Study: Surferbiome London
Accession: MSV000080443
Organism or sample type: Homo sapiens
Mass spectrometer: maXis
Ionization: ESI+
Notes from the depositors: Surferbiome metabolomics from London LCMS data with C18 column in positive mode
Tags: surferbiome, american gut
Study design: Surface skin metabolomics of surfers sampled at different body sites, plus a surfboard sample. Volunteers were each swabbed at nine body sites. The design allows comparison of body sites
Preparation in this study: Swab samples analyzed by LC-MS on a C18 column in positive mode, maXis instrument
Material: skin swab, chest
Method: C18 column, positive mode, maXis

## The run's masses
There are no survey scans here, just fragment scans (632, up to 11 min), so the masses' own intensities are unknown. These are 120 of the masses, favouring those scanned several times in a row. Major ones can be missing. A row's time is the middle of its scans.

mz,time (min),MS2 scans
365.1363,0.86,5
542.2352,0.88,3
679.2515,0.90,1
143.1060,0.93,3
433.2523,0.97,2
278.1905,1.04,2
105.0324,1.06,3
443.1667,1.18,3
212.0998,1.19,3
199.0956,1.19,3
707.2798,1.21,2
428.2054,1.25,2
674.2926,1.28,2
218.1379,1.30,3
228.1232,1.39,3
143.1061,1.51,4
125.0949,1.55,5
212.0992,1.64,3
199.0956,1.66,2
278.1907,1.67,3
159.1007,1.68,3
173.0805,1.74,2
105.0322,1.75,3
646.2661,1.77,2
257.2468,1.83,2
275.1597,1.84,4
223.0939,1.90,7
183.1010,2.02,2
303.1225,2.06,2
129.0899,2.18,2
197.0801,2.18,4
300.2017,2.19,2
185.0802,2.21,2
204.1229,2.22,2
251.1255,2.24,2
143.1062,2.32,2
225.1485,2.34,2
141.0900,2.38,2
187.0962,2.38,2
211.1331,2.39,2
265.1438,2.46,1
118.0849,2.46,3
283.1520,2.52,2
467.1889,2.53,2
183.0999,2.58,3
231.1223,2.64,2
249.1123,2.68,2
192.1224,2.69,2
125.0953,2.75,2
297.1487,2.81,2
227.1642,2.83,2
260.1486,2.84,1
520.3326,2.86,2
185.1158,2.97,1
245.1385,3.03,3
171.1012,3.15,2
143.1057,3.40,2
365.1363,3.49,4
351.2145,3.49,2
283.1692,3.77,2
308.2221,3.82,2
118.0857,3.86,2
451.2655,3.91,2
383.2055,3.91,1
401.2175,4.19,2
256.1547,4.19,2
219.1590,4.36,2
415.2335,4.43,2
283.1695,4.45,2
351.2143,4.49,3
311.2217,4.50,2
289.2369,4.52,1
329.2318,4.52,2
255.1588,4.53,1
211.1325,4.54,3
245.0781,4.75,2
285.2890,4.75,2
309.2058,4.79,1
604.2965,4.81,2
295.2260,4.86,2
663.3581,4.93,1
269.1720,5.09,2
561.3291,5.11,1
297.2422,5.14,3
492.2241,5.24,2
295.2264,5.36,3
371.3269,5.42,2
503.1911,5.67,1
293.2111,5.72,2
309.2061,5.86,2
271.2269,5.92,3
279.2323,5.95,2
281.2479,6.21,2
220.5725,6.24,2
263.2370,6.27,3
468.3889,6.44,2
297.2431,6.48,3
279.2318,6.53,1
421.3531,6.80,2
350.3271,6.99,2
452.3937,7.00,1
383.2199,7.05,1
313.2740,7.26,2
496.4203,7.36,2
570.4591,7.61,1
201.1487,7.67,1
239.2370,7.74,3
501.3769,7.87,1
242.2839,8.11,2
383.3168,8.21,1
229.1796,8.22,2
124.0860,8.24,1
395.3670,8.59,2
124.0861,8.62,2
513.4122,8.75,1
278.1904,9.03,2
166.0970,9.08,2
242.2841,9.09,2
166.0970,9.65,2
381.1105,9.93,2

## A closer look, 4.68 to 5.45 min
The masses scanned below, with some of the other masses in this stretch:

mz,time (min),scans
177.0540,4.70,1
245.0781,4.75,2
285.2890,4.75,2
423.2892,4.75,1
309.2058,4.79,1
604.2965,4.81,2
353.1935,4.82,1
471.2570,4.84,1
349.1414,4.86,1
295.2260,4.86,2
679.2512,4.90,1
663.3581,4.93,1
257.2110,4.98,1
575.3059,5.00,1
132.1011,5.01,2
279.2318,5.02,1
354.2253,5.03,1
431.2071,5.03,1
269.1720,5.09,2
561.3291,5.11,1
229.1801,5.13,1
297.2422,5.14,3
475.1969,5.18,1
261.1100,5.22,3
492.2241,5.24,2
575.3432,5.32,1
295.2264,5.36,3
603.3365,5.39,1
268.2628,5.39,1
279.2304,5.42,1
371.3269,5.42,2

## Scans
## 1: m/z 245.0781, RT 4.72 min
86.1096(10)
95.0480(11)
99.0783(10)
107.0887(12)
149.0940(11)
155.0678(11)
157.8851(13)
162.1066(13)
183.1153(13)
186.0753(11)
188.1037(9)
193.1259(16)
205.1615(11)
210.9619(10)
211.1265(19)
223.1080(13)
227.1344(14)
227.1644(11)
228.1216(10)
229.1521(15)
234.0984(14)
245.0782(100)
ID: Tentative composition C12H14NaO4+. This scan alone may not settle the call. Some main peaks are unassigned, so the spectrum may be mixed.

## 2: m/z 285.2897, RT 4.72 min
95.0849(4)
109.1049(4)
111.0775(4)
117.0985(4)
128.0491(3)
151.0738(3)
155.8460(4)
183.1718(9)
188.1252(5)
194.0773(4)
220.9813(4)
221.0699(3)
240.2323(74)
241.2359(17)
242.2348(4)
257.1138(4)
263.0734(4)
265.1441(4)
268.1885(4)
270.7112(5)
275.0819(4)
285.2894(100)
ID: C17H37N2O+; most likely C17H36N2O as [M+H]+. No structure assigned.
Peak formulas, by exact mass:
  95.0849 = C7H11+
  240.2323 = C15H30NO+ (C2H7N lost)
  285.2894 = C17H37N2O+ (precursor)
Candidates for C17H36N2O [M+H]+, with the chance of each:
  N-[2-(dimethylamino)ethyl]tridecanamide, CCCCCCCCCCCCC(=O)NCCN(C)C: 0.19
  N-[3-(Dimethylamino)propyl]dodecanamide, CCCCCCCCCCCC(=O)NCCCN(C)C: 0.11
  N-[3-(ethylamino)propyl]dodecanamide, CCCCCCCCCCCC(=O)NCCCNCC: 0.05
  other: 0.65

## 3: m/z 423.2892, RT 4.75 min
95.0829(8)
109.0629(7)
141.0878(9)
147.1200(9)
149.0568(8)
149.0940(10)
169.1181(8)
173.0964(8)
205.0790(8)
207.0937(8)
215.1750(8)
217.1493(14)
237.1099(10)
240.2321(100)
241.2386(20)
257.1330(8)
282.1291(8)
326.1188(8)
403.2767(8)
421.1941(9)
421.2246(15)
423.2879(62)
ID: Likely CCCCCCCCCCCC(=O)NCCC[N+](C)(C)CC(O)CS(=O)(=O)[O-] or a close isomer (C20H42N2O5S, [M+H]+).
Peak formulas, by exact mass:
  147.1200 = C8H19S+
  173.0964 = C12H13O+
  205.0790 = C11H13N2S+
  207.0937 = C11H15N2S+
  215.1750 = C11H23N2O2+
  240.2321 = C15H30NO+ (C5H13NO4S lost)
  423.2879 = C20H43N2O5S+ (precursor)

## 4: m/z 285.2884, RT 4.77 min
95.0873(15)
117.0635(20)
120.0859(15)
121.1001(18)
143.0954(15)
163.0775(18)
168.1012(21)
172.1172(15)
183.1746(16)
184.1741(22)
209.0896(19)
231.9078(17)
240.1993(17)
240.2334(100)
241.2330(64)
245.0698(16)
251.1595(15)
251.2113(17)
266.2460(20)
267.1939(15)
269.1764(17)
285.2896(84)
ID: Composition C17H37N2O+; not identified further. This scan alone may not settle the call. Some main peaks are unassigned, so the spectrum may be mixed.

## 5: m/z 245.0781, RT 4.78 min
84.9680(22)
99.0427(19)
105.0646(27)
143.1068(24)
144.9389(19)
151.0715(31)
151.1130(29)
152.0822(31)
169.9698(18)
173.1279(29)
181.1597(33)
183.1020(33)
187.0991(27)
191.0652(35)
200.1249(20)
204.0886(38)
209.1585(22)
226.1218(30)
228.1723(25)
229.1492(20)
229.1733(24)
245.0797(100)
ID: Fragments with one fitting formula: 105.0646 C3H9N2O2+.

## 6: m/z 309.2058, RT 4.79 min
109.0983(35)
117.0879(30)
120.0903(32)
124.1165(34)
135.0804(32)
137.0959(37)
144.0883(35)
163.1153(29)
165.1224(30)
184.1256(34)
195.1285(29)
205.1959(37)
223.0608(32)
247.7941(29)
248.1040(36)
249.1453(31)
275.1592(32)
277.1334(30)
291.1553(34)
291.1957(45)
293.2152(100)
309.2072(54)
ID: Fragments with one fitting formula: 137.0959 C9H13O+, 135.0804 C9H11O+.

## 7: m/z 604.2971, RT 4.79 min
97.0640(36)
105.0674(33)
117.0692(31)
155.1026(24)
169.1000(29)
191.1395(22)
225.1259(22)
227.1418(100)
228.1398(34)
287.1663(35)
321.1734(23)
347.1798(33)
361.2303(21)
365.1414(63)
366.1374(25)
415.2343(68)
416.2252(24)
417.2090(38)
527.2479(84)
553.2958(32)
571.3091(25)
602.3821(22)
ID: Tentative composition C28H46NO13+. Another ion of the same compound would help confirm this.
Peak formulas, by exact mass:
  97.0640 = C6H9O+
  117.0692 = C9H9+
  169.1000 = C13H13+
  225.1259 = C16H17O+
  227.1418 = C16H19O+
  287.1663 = C21H21N+•
  365.1414 = C15H25O10+
  366.1374 = C14H24NO10+
  416.2252 = C20H34NO8+ (C8H12O5 lost)
  417.2090 = C20H33O9+ (C8H13NO4 lost)
  527.2479 = C26H39O11+ (C2H7NO2 lost)

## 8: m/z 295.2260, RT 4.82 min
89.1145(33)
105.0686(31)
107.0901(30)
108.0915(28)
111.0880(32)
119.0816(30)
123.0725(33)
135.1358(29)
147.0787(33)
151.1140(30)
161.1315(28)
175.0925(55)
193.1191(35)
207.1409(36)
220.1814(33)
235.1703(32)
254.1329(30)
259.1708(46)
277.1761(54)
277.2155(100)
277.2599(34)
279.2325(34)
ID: Tentative composition C18H31O3+. Some main peaks are unassigned, so the spectrum may be mixed.

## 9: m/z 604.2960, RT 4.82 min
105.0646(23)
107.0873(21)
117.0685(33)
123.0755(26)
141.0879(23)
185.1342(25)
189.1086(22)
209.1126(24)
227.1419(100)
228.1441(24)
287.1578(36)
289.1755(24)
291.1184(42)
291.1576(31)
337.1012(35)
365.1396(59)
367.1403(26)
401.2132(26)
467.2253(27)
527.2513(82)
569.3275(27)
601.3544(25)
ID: Losses from the precursor: C8H13NO5 to 401.2132. Fragments with one fitting formula: 105.0646 C3H9N2O2+.

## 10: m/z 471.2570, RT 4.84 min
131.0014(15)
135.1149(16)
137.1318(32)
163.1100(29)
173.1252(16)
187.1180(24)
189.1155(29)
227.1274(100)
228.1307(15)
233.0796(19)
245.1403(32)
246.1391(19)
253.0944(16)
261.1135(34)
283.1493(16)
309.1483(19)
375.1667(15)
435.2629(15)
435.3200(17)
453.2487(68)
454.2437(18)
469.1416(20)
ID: Fragments with one fitting formula: 137.1318 C10H17+.

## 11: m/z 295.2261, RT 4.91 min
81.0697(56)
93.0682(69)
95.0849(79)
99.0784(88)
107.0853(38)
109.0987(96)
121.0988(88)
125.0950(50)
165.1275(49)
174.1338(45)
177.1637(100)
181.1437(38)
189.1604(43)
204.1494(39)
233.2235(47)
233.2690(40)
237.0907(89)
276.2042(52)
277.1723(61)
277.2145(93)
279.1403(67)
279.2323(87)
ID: Tentative composition C18H31O3+. Some main peaks are unassigned, so the spectrum may be mixed.

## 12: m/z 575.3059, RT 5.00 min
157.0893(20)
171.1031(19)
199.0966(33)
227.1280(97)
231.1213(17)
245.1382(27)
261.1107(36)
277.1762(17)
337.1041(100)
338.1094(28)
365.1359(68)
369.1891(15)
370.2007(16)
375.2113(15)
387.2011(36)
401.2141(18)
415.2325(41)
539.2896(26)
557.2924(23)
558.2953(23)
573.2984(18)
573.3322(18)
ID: Composition C28H47O12+; not identified further. This scan alone may not settle the call. Some main peaks are unassigned, so the spectrum may be mixed.

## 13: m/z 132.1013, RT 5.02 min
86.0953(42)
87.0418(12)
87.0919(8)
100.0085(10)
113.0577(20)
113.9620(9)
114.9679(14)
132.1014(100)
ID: Tentative composition C6H14NO2+. This scan alone may not settle the call.

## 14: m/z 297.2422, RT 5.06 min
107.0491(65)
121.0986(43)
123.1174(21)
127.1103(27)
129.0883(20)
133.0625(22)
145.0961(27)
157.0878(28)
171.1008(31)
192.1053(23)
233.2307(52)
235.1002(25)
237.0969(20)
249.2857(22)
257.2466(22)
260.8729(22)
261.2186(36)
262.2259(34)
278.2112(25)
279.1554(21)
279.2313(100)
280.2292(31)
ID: Composition C18H33O3+; not identified further. Some main peaks are unassigned, so the spectrum may be mixed.

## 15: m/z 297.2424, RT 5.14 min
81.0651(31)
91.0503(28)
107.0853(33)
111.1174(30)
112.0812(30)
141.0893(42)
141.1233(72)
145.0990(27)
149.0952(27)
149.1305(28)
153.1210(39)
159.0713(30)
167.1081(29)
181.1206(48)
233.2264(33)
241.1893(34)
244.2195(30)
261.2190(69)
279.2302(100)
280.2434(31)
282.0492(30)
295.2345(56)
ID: Composition C18H33O3+; not identified further. Some main peaks are unassigned, so the spectrum may be mixed.

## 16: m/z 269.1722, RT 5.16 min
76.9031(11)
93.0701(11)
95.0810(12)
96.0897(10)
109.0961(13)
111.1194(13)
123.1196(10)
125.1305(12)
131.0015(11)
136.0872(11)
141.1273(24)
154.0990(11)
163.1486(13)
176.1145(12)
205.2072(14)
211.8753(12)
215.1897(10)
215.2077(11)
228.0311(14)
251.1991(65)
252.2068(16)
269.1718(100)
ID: Fragments with one fitting formula: 141.1273 C9H17O+.

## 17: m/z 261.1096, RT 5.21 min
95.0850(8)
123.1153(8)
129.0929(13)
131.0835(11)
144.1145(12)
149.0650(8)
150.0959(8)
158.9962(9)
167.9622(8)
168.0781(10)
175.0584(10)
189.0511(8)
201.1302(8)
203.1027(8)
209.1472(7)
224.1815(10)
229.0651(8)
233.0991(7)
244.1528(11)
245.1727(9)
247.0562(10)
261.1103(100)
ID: Composition C13H18NaO4+; not identified further. Another ion of the same compound would help confirm this.

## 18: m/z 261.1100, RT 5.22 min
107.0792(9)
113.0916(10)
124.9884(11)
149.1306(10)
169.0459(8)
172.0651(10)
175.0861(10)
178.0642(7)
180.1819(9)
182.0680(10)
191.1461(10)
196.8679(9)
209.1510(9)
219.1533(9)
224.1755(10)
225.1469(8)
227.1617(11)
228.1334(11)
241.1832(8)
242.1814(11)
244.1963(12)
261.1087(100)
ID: Tentative composition C13H18NaO4+. Another ion of the same compound would help confirm this.

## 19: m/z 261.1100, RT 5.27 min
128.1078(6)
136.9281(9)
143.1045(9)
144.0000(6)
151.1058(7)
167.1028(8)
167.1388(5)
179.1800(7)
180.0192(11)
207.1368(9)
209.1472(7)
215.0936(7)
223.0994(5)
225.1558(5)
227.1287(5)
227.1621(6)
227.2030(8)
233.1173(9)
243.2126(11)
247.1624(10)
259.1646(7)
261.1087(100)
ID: Composition C13H18NaO4+; not identified further. Another ion of the same compound would help confirm this.

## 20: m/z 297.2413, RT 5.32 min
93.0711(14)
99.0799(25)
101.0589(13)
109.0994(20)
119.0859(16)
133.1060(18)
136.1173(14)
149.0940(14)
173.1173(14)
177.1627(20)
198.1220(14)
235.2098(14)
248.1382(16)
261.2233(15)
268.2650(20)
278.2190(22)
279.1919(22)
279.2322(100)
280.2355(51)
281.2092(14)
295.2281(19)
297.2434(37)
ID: Tentative composition C18H33O3+. Some main peaks are unassigned, so the spectrum may be mixed.

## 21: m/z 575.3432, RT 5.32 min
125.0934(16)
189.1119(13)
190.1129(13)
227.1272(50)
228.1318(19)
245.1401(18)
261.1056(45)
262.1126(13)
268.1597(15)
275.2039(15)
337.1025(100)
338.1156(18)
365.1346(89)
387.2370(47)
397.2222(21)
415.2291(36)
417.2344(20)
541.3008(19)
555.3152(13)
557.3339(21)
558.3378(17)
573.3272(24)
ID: Tentative composition C29H51O11+. This scan alone may not settle the call.

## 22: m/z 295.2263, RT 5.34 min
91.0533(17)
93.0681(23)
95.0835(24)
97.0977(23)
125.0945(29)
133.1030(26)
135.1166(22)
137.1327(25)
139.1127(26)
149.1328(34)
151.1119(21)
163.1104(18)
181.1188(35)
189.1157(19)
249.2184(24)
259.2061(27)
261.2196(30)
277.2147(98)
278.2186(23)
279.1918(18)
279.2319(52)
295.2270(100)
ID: Composition C18H31O3+; not identified further.

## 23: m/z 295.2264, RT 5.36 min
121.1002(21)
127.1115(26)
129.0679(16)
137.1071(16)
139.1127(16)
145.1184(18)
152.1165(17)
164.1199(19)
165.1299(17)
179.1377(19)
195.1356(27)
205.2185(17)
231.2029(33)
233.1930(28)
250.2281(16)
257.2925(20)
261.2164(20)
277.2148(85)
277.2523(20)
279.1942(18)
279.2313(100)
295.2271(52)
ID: Composition C18H31O3+; not identified further.

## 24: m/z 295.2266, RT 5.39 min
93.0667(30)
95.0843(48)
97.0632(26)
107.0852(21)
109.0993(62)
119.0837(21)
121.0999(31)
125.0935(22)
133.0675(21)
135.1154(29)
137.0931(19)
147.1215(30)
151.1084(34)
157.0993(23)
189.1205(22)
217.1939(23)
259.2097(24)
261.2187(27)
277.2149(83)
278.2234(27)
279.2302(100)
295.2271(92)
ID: Composition C18H31O3+; not identified further.

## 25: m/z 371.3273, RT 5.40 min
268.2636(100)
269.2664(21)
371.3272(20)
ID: Tentative composition C21H43N2O3+.
Peak formulas, by exact mass:
  268.2636 = C17H34NO+ (C4H9NO2 lost)
  371.3272 = C21H43N2O3+ (precursor)

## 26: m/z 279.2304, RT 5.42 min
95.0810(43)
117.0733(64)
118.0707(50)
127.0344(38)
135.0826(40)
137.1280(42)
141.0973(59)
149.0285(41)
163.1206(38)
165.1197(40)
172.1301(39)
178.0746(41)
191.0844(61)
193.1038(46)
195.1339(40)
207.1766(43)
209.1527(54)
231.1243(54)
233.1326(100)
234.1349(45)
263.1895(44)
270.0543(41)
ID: Tentative composition C18H31O2+. This scan alone may not settle the call. Some main peaks are unassigned, so the spectrum may be mixed.

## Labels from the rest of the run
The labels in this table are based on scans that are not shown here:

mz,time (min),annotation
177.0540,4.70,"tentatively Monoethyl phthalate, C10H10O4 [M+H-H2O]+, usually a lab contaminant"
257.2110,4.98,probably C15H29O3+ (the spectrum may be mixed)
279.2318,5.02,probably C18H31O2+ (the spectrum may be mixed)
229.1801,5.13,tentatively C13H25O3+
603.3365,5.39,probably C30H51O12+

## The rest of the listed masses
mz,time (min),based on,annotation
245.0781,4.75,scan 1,tentatively C12H14NaO4+ (the spectrum may be mixed)
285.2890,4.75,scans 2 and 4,probably C17H36N2O [M+H]+
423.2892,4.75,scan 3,"likely CCCCCCCCCCCC(=O)NCCC[N+](C)(C)CC(O)CS(=O)(=O)[O-] or an isomer, C20H42N2O5S [M+H]+, usually a lab contaminant"
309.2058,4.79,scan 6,unlabelled
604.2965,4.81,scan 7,tentatively C28H46NO13+
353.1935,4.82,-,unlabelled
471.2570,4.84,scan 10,unlabelled
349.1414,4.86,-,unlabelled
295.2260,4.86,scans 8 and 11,tentatively C18H31O3+ (the spectrum may be mixed)
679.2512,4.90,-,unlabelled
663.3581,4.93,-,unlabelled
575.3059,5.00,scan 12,probably C28H47O12+ (the spectrum may be mixed)
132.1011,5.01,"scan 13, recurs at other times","tentatively C6H14NO2+ (perhaps background, or a peak's tail)"
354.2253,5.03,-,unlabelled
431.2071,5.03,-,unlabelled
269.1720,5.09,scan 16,unlabelled
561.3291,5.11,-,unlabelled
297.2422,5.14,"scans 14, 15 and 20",probably C18H33O3+ (the spectrum may be mixed)
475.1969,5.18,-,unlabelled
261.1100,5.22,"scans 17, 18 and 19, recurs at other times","probably C13H18NaO4+ (perhaps background, or a peak's tail)"
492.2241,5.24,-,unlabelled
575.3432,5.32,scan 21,tentatively C29H51O11+
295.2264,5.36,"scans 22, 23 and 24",probably C18H31O3+
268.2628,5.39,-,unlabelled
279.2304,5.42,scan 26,tentatively C18H31O2+ (the spectrum may be mixed)
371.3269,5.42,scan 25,tentatively C21H43N2O3+